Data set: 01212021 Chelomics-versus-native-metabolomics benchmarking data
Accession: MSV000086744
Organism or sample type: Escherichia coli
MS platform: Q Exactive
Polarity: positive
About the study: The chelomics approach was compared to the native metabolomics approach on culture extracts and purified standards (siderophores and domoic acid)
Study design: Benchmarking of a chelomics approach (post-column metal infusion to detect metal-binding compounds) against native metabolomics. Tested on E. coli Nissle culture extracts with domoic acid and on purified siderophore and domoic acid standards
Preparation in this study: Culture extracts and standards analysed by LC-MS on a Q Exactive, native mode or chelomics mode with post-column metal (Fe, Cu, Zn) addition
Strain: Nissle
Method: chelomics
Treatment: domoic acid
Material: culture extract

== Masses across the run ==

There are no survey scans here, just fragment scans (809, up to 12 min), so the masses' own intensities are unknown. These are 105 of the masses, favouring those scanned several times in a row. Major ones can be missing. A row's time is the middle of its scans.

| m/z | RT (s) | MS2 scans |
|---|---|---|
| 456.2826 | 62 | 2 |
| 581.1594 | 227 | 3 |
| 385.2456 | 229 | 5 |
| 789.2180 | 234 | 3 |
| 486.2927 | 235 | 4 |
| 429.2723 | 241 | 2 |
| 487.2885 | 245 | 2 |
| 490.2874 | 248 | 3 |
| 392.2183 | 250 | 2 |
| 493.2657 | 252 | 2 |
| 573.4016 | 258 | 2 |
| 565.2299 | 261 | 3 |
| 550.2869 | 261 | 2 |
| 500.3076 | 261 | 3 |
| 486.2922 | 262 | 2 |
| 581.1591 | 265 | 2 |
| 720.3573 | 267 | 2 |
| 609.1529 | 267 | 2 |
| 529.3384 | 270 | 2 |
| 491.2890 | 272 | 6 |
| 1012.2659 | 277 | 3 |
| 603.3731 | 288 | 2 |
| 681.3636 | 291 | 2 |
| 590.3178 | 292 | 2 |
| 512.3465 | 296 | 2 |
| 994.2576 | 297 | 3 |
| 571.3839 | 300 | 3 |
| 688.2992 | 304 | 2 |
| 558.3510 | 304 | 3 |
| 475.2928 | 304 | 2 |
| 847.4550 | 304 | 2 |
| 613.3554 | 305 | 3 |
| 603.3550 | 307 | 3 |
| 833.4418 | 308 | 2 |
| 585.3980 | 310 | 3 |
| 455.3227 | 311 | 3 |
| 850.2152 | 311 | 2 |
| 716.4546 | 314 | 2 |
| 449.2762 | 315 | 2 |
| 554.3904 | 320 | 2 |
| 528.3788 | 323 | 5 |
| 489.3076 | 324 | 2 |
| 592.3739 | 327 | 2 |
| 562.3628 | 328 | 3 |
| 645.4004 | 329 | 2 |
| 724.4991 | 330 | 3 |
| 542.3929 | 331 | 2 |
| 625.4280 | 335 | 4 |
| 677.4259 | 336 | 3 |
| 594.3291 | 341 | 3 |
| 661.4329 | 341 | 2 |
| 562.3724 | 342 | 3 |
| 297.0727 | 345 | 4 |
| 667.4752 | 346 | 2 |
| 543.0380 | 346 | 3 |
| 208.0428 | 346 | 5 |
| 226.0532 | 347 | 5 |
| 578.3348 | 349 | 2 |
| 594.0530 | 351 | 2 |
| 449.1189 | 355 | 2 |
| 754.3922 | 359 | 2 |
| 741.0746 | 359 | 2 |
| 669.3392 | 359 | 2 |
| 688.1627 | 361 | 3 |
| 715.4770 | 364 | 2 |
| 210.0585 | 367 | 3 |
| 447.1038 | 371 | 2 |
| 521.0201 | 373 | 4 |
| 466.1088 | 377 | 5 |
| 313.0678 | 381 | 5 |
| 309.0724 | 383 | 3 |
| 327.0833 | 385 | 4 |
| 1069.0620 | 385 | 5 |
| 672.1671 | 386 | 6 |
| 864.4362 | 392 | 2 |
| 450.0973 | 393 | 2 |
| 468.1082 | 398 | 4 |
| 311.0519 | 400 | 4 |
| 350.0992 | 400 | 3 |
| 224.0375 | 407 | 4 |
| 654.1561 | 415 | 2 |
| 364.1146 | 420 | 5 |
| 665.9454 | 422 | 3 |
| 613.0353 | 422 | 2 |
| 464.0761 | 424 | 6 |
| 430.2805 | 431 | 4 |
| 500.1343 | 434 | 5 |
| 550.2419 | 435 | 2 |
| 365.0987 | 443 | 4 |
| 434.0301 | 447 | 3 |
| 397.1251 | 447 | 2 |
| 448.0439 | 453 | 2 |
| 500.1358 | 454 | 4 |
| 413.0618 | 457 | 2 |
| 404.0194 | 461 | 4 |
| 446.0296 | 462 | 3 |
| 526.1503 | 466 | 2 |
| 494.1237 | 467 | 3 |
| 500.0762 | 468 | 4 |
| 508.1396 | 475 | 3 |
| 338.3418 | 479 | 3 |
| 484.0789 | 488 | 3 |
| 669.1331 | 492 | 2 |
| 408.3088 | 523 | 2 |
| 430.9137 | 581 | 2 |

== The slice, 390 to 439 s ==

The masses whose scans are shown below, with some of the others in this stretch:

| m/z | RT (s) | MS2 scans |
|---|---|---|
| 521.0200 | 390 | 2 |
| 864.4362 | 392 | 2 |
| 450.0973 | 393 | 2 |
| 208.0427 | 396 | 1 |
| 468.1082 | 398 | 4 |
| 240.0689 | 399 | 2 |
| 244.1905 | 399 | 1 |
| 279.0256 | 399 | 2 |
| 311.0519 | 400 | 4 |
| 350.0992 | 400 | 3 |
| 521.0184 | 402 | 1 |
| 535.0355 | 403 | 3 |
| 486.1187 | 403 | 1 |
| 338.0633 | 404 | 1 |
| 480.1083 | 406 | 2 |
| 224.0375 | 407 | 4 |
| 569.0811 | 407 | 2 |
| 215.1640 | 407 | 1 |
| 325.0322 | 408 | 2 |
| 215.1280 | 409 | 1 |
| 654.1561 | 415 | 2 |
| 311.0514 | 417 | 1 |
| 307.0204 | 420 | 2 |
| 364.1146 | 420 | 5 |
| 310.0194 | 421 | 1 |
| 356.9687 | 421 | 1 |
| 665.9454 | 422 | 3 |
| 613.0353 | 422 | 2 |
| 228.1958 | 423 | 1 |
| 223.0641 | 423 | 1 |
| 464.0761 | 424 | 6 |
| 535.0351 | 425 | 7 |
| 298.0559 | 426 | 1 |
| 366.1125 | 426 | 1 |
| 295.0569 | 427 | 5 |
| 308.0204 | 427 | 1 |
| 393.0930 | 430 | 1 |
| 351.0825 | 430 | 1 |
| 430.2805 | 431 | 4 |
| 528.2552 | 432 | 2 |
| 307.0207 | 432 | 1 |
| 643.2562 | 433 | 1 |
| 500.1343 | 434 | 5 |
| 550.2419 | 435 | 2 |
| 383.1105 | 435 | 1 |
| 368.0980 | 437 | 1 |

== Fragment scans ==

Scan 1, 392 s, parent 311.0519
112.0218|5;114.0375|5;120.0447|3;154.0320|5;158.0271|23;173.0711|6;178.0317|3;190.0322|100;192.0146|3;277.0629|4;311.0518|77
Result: Likely O=C(O)C1CSC(C2CSC(c3ccccc3O)=N2)N1 (C13H14N2O3S2, [M+H]+).
Fragment ions: m/z 311.0518 C13H15N2O3S2+ precursor; m/z 190.0322 C10H8NOS+ (C3H7NO2S lost); m/z 173.0711 C10H9N2O+ (C3H6O2S2 lost); m/z 158.0271 C6H8NO2S+ (C7H7NOS lost); m/z 154.0320 C7H8NOS+ (C6H7NO2S lost); m/z 114.0375 C5H8NS+ (C8H7NO3S lost); m/z 112.0218 C5H6NS+ (C8H9NO3S lost)
Candidates for C13H14N2O3S2 [M+H]+, with the chance of each: 0.76 O=C(O)C1CSC(C2CSC(c3ccccc3O)=N2)N1; 0.24 other

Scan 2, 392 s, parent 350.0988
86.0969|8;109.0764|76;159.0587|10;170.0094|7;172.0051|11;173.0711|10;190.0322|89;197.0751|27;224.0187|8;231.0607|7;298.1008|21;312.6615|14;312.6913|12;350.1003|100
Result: Ion formula probably C16H20N3O2S2+.
Fragment ions: m/z 350.1003 C16H20N3O2S2+ precursor; m/z 298.1008 C16H16N3OS+; m/z 197.0751 C9H13N2OS+ (C7H7NOS lost); m/z 190.0322 C10H8NOS+ (C6H12N2OS lost); m/z 173.0711 C10H9N2O+ (C6H11NOS2 lost); m/z 170.0094 C7H8NS2+ (C9H12N2O2 lost); m/z 159.0587 C6H11N2OS+ (C10H9NOS lost); m/z 109.0764 C6H9N2+; m/z 86.0969 C5H12N+

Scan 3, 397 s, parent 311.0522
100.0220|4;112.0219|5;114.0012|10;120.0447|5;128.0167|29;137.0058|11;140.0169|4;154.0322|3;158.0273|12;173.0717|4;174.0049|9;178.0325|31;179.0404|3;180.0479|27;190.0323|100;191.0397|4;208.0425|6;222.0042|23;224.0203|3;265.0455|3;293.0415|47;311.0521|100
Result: Tentatively O=C(O)C1CSC(C2CSC(c3ccccc3O)=N2)N1 (C13H14N2O3S2, [M+H]+).
Fragment ions: m/z 311.0521 C13H15N2O3S2+ precursor; m/z 293.0415 C13H13N2O2S2+ (H2O lost); m/z 222.0042 C10H8NOS2+ (C3H7NO2 lost); m/z 208.0425 C10H10NO2S+ (C3H5NOS lost); m/z 190.0323 C10H8NOS+ (C3H7NO2S lost); m/z 180.0479 C9H10NOS+ (C4H5NO2S lost); m/z 178.0325 C9H8NOS+ (C4H7NO2S lost); m/z 174.0049 C6H8NOS2+ (C7H7NO2 lost); m/z 158.0273 C6H8NO2S+ (C7H7NOS lost); m/z 140.0169 C6H6NOS+ (C7H9NO2S lost); m/z 137.0058 C7H5OS+ (C6H10N2O2S lost); m/z 128.0167 C5H6NOS+ (C8H9NO2S lost); m/z 120.0447 C7H6NO+ (C6H9NO2S2 lost); m/z 114.0012 C4H4NOS+ (C9H11NO2S lost); m/z 112.0219 C5H6NS+ (C8H9NO3S lost); m/z 100.0220 C4H6NS+
Candidates for C13H14N2O3S2 [M+H]+, with the chance of each: 0.68 O=C(O)C1CSC(C2CSC(c3ccccc3O)=N2)N1; 0.32 other

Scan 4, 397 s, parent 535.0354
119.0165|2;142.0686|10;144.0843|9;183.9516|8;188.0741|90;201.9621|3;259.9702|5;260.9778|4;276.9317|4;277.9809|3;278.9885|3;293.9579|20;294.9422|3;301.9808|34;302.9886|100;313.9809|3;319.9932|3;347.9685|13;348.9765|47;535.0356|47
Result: Tentative formulas, best first: C14H19N2O18S+, score 0.16.

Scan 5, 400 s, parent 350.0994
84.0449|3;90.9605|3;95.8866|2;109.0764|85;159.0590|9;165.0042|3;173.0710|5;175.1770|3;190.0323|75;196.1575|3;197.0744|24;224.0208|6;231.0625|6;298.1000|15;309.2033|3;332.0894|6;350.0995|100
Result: Ion formula probably C16H20N3O2S2+.
Fragment ions: m/z 350.0995 C16H20N3O2S2+ precursor; m/z 332.0894 C16H18N3OS2+ (H2O lost); m/z 298.1000 C16H16N3OS+; m/z 231.0625 C9H15N2OS2+ (C7H5NO lost); m/z 224.0208 C10H10NOS2+ (C6H10N2O lost); m/z 197.0744 C9H13N2OS+ (C7H7NOS lost); m/z 190.0323 C10H8NOS+ (C6H12N2OS lost); m/z 173.0710 C10H9N2O+ (C6H11NOS2 lost); m/z 159.0590 C6H11N2OS+ (C10H9NOS lost); m/z 109.0764 C6H9N2+

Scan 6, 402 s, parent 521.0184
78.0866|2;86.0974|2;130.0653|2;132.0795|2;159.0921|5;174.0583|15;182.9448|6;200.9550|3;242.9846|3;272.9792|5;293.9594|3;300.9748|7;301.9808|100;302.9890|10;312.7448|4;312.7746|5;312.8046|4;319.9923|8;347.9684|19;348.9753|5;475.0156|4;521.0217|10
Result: Reads as inorganic or metal-containing ion.

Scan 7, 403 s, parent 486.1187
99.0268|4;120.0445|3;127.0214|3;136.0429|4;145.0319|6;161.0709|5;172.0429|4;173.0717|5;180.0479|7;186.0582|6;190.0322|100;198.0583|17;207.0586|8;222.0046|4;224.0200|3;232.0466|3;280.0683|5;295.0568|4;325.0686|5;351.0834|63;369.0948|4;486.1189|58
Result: Ion formula probably C20H28N3O5S3+.
Fragment ions: m/z 486.1189 C20H28N3O5S3+ precursor; m/z 369.0948 C16H21N2O4S2+ (C4H7NOS lost); m/z 351.0834 C16H19N2O3S2+ (C4H9NO2S lost); m/z 325.0686 C14H17N2O3S2+ (C6H11NO2S lost); m/z 295.0568 C13H15N2O2S2+ (C7H13NO3S lost); m/z 280.0683 C10H18NO4S2+; m/z 222.0046 C10H8NOS2+; m/z 207.0586 C10H11N2OS+; m/z 198.0583 C9H12NO2S+; m/z 190.0322 C10H8NOS+; m/z 186.0582 C8H12NO2S+; m/z 180.0479 C9H10NOS+; m/z 173.0717 C10H9N2O+; m/z 172.0429 C7H10NO2S+; m/z 161.0709 C9H9N2O+; m/z 145.0319 C6H9O2S+; m/z 99.0268 C5H7S+
Candidates for C20H27N3O5S3 [M+H]+, with the chance of each: 0.09 CSCC(NC(=O)C(C)C(O)C1CSC(C2CSC(c3ccccc3O)=N2)N1)C(=O)O (in silico); 0.08 CC(C(=O)NC(CCS)C(=O)O)C(O)C1CSC(C2CSC(c3ccccc3O)=N2)N1 (in silico); 0.83 other

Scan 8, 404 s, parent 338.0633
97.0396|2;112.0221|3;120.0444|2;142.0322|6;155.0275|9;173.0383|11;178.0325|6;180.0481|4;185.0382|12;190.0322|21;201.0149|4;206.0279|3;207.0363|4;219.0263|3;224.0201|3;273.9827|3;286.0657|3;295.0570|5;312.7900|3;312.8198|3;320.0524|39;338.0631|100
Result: Ion formula probably C14H16N3O3S2+.
Fragment ions: m/z 338.0631 C14H16N3O3S2+ precursor; m/z 320.0524 C14H14N3O2S2+ (H2O lost); m/z 295.0570 C13H15N2O2S2+ (HNCO lost); m/z 286.0657 C14H12N3O2S+; m/z 224.0201 C10H10NOS2+ (C4H6N2O2 lost); m/z 219.0263 C7H11N2O2S2+ (C7H5NO lost); m/z 207.0363 C10H9NO2S+•; m/z 206.0279 C10H8NO2S+ (C4H8N2OS lost); m/z 201.0149 C7H9N2OS2+ (C7H7NO2 lost); m/z 190.0322 C10H8NOS+ (C4H8N2O2S lost); m/z 185.0382 C7H9N2O2S+ (C7H7NOS lost); m/z 180.0481 C9H10NOS+ (C5H6N2O2S lost); m/z 178.0325 C9H8NOS+ (C5H8N2O2S lost); m/z 155.0275 C6H7N2OS+ (C8H9NO2S lost); m/z 142.0322 C6H8NOS+ (C8H8N2O2S lost); m/z 120.0444 C7H6NO+; m/z 112.0221 C5H6NS+; m/z 97.0396 C4H5N2O+

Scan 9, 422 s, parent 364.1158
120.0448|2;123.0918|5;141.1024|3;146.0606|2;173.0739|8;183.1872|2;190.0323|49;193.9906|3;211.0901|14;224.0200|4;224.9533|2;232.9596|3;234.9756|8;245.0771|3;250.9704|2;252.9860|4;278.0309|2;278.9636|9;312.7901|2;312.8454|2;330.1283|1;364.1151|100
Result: Likely formula C17H21N3O2S2 ([M+H]+, ion C17H22N3O2S2+). This scan alone may not settle the call.
Fragment ions: m/z 364.1151 C17H22N3O2S2+ precursor; m/z 278.0309 C13H12NO2S2+ (C4H10N2 lost); m/z 245.0771 C10H17N2OS2+ (C7H5NO lost); m/z 224.0200 C10H10NOS2+ (C7H12N2O lost); m/z 211.0901 C10H15N2OS+ (C7H7NOS lost); m/z 190.0323 C10H8NOS+ (C7H14N2OS lost); m/z 173.0739 C7H13N2OS+ (C10H9NOS lost); m/z 141.1024 C7H13N2O+; m/z 123.0918 C7H11N2+

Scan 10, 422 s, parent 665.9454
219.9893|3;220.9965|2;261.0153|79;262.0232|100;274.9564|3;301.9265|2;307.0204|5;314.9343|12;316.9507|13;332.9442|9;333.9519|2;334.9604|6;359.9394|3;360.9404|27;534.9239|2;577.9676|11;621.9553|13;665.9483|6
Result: Reads as inorganic or metal-containing ion.

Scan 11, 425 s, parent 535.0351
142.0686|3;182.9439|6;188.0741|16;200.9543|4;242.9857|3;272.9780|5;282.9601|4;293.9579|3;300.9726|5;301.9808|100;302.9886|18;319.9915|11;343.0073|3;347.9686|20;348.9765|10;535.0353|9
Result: Reads as inorganic or metal-containing ion.

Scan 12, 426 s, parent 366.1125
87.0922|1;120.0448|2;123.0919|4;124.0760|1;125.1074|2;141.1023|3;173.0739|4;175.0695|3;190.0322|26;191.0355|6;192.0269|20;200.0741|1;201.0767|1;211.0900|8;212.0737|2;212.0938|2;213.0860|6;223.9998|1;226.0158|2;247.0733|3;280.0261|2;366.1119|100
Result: Fragments with one fitting formula: 125.1074 C7H13N2+, 123.0919 C7H11N2+.

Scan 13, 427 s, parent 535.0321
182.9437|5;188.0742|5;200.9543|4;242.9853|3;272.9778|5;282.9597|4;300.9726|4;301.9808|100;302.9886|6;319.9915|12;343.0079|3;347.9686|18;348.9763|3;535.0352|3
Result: Reads as inorganic or metal-containing ion.

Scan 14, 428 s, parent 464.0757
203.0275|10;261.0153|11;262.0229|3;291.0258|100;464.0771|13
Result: Ion formula probably C20H22N3O4S3+. This scan alone may not settle the call.
Fragment ions: m/z 464.0771 C20H22N3O4S3+ precursor; m/z 291.0258 C13H11N2O2S2+ (C7H11NO2S lost); m/z 261.0153 C12H9N2OS2+; m/z 203.0275 C10H7N2OS+
Candidates for C20H21N3O4S3 [M+H]+, with the chance of each: 0.10 CC(C1=NC(C)(C(=O)O)CS1)C(O)C1CSC(c2csc(-c3ccccc3O)n2)=N1 (in silico); 0.90 other

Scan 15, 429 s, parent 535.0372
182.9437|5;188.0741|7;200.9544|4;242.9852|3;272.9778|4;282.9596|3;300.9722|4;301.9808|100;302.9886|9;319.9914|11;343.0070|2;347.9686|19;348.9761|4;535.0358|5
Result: Reads as inorganic or metal-containing ion.

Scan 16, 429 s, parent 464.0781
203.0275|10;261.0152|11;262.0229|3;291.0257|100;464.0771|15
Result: Ion formula probably C20H22N3O4S3+. This scan alone may not settle the call.
Fragment ions: m/z 464.0771 C20H22N3O4S3+ precursor; m/z 291.0257 C13H11N2O2S2+ (C7H11NO2S lost); m/z 261.0152 C12H9N2OS2+; m/z 203.0275 C10H7N2OS+
Candidates for C20H21N3O4S3 [M+H]+, with the chance of each: 0.10 CC(C1=NC(C)(C(=O)O)CS1)C(O)C1CSC(c2csc(-c3ccccc3O)n2)=N1 (in silico); 0.90 other

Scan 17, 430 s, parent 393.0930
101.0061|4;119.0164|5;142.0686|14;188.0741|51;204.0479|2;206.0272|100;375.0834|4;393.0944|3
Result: Tentative formulas, best first: C18H21N2O4S2+, score 0.33.

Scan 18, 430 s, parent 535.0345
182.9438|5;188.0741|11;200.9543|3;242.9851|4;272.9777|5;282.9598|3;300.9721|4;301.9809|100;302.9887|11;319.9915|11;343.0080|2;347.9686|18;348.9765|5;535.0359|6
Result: Reads as inorganic or metal-containing ion.

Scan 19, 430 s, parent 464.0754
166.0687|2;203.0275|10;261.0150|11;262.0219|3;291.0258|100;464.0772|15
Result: Ion formula probably C20H22N3O4S3+. This scan alone may not settle the call.
Fragment ions: m/z 464.0772 C20H22N3O4S3+ precursor; m/z 291.0258 C13H11N2O2S2+ (C7H11NO2S lost); m/z 261.0150 C12H9N2OS2+; m/z 203.0275 C10H7N2OS+
Candidates for C20H21N3O4S3 [M+H]+, with the chance of each: 0.10 CC(C1=NC(C)(C(=O)O)CS1)C(O)C1CSC(c2csc(-c3ccccc3O)n2)=N1 (in silico); 0.90 other

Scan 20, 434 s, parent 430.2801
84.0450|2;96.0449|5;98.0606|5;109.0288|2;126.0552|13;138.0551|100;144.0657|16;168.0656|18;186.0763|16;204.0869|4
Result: Composition C22H40NO7+; not identified further. Class: Organooxygen compounds.
Fragment ions: m/z 186.0763 C8H12NO4+; m/z 168.0656 C8H10NO3+; m/z 144.0657 C6H10NO3+; m/z 138.0551 C7H8NO2+; m/z 126.0552 C6H8NO2+; m/z 98.0606 C5H8NO+; m/z 96.0449 C5H6NO+
Candidates for C22H41NO8 [M+H-H2O]+, with the chance of each: 0.09 CCCCCCCCCCCC(O)CC(=O)OC1C(O)C(CO)OC(O)C1NC(C)=O; 0.91 other

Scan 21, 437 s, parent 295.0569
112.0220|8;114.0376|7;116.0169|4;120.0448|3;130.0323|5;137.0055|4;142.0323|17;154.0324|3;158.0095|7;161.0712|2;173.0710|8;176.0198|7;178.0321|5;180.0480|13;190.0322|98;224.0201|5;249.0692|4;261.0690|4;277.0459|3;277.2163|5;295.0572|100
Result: Likely formula C13H14N2O2S2 ([M+H]+, ion C13H15N2O2S2+).
Fragment ions: m/z 295.0572 C13H15N2O2S2+ precursor; m/z 261.0690 C13H13N2O2S+ (H2S lost); m/z 224.0201 C10H10NOS2+ (C3H5NO lost); m/z 190.0322 C10H8NOS+ (C3H7NOS lost); m/z 180.0480 C9H10NOS+ (C4H5NOS lost); m/z 178.0321 C9H8NOS+ (C4H7NOS lost); m/z 176.0198 C6H10NOS2+ (C7H5NO lost); m/z 173.0710 C10H9N2O+ (C3H6OS2 lost); m/z 158.0095 C6H8NS2+ (C7H7NO2 lost); m/z 142.0323 C6H8NOS+ (C7H7NOS lost); m/z 137.0055 C7H5OS+ (C6H10N2OS lost); m/z 130.0323 C5H8NOS+ (C8H7NOS lost); m/z 116.0169 C4H6NOS+ (C9H9NOS lost); m/z 114.0376 C5H8NS+ (C8H7NO2S lost); m/z 112.0220 C5H6NS+ (C8H9NO2S lost)
Candidates for C13H14N2O2S2 [M+H]+, with the chance of each: 0.20 O=CC1CSC(C2CSC(c3ccccc3O)=N2)N1 (in silico); 0.80 other

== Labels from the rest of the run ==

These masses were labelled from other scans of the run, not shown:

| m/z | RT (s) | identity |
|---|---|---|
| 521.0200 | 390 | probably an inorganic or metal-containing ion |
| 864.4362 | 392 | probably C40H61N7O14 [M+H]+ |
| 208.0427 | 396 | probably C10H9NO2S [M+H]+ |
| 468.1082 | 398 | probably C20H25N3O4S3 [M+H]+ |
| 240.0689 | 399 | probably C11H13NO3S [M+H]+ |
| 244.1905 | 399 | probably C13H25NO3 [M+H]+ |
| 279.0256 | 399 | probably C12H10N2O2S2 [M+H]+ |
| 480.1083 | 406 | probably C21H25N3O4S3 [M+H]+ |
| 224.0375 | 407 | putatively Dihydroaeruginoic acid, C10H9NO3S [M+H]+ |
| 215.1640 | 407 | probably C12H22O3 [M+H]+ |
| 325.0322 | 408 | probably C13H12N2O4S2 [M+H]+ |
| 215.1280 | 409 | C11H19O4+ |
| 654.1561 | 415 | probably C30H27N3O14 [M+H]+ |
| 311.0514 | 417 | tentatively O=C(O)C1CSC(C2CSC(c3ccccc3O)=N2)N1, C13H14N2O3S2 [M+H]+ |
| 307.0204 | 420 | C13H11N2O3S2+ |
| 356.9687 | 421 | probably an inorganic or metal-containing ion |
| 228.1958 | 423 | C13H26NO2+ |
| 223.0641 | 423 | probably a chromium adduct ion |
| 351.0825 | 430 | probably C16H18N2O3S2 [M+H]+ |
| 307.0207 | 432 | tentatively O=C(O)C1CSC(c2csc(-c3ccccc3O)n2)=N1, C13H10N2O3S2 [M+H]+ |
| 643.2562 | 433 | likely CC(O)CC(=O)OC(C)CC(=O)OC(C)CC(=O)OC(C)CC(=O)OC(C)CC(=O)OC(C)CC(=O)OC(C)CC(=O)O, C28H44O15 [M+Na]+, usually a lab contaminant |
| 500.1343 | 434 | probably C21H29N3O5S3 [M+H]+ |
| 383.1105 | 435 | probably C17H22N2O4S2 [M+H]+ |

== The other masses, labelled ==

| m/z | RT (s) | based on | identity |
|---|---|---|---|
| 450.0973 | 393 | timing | probably [M+H-H2O]+ of the molecule that gives 468.1082 (C20H25N3O4S3) |
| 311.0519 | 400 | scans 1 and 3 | likely O=C(O)C1CSC(C2CSC(c3ccccc3O)=N2)N1, C13H14N2O3S2 [M+H]+ |
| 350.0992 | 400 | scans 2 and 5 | tentatively C16H20N3O2S2+ |
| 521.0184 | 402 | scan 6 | probably an inorganic or metal-containing ion |
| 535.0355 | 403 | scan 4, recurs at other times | unlabelled (perhaps background, or a peak's tail) |
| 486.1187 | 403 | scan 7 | tentatively C20H28N3O5S3+ |
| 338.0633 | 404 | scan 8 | tentatively C14H16N3O3S2+ |
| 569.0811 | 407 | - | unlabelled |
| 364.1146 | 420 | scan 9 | probably C17H21N3O2S2 [M+H]+ |
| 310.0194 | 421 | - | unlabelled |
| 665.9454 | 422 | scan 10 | probably an inorganic or metal-containing ion |
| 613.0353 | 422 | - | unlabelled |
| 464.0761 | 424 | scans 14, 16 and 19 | tentatively C20H22N3O4S3+ |
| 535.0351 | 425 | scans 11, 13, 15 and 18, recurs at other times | probably an inorganic or metal-containing ion (perhaps background, or a peak's tail) |
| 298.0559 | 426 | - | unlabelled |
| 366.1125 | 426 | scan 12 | unlabelled |
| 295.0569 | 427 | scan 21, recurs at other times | probably C13H14N2O2S2 [M+H]+ (perhaps background, or a peak's tail) |
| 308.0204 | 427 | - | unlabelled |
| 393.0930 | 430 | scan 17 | unlabelled |
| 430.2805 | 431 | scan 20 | C22H40NO7+ |
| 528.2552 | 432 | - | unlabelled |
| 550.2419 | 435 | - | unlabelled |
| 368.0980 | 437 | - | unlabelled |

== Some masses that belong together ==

- At 398 s, 2 masses probably come from one molecule, C20H25N3O4S3: 468.1082 [M+H]+ and 450.0973 [M+H-H2O]+.